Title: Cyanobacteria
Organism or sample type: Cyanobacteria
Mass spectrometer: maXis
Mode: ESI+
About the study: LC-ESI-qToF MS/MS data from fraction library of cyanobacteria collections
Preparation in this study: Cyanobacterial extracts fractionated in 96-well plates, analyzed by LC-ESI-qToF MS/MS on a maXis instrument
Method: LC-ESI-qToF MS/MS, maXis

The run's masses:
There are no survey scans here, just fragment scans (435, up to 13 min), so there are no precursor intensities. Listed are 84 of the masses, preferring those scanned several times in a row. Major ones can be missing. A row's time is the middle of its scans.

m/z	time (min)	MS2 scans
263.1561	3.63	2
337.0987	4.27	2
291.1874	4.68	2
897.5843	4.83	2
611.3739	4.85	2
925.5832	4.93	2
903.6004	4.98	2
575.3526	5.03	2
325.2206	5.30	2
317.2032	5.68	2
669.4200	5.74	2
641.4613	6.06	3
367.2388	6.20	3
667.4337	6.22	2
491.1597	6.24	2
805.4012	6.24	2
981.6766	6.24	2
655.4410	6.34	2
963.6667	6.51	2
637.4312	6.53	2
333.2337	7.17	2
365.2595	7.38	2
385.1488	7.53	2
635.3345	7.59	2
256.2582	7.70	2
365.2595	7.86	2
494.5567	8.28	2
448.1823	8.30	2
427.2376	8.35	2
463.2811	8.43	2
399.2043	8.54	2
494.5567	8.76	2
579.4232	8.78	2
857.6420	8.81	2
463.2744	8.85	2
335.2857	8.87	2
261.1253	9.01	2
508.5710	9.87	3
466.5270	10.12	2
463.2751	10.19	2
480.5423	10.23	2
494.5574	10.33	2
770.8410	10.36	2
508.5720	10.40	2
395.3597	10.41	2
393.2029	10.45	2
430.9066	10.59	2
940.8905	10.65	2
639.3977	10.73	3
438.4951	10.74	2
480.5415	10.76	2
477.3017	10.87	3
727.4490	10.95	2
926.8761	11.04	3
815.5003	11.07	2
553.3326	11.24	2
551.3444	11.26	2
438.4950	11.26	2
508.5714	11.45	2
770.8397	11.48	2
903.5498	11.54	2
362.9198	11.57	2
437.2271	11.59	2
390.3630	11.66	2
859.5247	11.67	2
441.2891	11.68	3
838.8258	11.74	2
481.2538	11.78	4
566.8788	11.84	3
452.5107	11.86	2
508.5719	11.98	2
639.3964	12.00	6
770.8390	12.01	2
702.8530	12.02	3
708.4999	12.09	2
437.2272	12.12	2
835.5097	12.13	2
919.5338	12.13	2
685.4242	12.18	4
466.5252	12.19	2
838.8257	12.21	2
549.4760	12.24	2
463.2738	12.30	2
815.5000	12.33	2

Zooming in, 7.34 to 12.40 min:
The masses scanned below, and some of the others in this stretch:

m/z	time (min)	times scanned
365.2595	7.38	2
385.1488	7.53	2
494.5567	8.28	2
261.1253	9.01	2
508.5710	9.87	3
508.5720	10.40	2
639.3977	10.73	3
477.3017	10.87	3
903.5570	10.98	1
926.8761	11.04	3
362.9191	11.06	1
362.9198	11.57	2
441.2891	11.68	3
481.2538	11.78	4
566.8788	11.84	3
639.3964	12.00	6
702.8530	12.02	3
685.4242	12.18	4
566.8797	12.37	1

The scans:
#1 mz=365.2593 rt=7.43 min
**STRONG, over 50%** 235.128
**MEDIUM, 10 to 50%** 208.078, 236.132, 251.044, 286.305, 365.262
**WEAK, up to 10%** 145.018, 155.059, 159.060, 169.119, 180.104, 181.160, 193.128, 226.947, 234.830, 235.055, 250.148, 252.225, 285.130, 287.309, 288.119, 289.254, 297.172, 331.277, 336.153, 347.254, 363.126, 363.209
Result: Ion formula probably C24H33N2O+. Some main peaks are unassigned, so the spectrum may be mixed.

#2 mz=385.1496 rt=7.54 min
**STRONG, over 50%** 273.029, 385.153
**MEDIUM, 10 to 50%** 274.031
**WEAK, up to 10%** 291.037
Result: Likely 2-Ethylhexyl diphenyl phosphate, CCCCC(CC)COP(=O)(Oc1ccccc1)Oc1ccccc1 (C20H27O4P, [M+Na]+). (p = 0.80).
Fragment ions:
  273.029 C12H11NaO4P+
  385.153 C20H27NaO4P+ precursor
Candidates for C20H27O4P [M+Na]+, with the chance of each:
  0.80 2-Ethylhexyl diphenyl phosphate, CCCCC(CC)COP(=O)(Oc1ccccc1)Oc1ccccc1
  0.20 none of these

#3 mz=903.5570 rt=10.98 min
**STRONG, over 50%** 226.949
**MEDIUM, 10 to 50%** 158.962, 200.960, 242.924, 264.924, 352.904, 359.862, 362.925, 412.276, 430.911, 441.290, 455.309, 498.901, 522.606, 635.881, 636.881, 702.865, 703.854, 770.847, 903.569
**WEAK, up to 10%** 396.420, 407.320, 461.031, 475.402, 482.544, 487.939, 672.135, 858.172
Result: Ion formula probably C55H75N4O7+. A better scan would help confirm this. Some main peaks are unassigned, so the spectrum may be mixed.

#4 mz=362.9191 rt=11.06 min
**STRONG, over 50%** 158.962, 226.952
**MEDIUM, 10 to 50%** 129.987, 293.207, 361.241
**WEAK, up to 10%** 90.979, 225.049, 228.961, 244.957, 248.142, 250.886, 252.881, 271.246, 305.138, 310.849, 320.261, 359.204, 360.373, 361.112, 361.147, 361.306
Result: Likely inorganic or metal-containing ion. A better scan would help confirm this. (p = 0.55)

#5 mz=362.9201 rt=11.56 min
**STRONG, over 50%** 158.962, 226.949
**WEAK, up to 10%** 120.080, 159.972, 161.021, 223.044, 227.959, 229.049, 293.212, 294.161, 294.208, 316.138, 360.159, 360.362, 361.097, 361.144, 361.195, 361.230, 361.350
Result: Likely inorganic or metal-containing ion. (p = 0.80)

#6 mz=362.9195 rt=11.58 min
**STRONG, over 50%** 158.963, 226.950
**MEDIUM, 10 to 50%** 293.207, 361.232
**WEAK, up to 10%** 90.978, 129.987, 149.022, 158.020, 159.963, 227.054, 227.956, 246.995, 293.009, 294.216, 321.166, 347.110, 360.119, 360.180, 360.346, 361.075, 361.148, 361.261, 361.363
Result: Likely inorganic or metal-containing ion. (p = 0.80)

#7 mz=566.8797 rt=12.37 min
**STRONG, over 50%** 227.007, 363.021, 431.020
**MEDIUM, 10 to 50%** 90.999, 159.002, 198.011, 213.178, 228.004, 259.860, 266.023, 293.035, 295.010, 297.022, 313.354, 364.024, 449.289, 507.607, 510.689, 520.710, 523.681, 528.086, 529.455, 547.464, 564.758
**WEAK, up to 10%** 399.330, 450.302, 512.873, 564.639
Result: Likely inorganic or metal-containing ion. A better scan would help confirm this. (p = 0.53)

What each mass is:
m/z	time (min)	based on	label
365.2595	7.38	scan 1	tentatively C24H33N2O+ (the spectrum may be mixed)
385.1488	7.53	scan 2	likely 2-Ethylhexyl diphenyl phosphate, C20H27O4P [M+Na]+, usually a lab contaminant
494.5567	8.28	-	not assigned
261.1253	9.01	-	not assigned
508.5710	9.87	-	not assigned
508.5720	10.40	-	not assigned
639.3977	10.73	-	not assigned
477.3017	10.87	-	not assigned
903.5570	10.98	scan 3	tentatively C55H75N4O7+ (the spectrum may be mixed)
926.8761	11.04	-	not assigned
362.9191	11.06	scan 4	probably an inorganic or metal-containing ion
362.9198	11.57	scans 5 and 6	probably an inorganic or metal-containing ion
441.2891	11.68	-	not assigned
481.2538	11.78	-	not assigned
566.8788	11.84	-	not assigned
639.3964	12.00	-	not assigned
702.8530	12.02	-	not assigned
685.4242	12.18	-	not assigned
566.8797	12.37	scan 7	probably an inorganic or metal-containing ion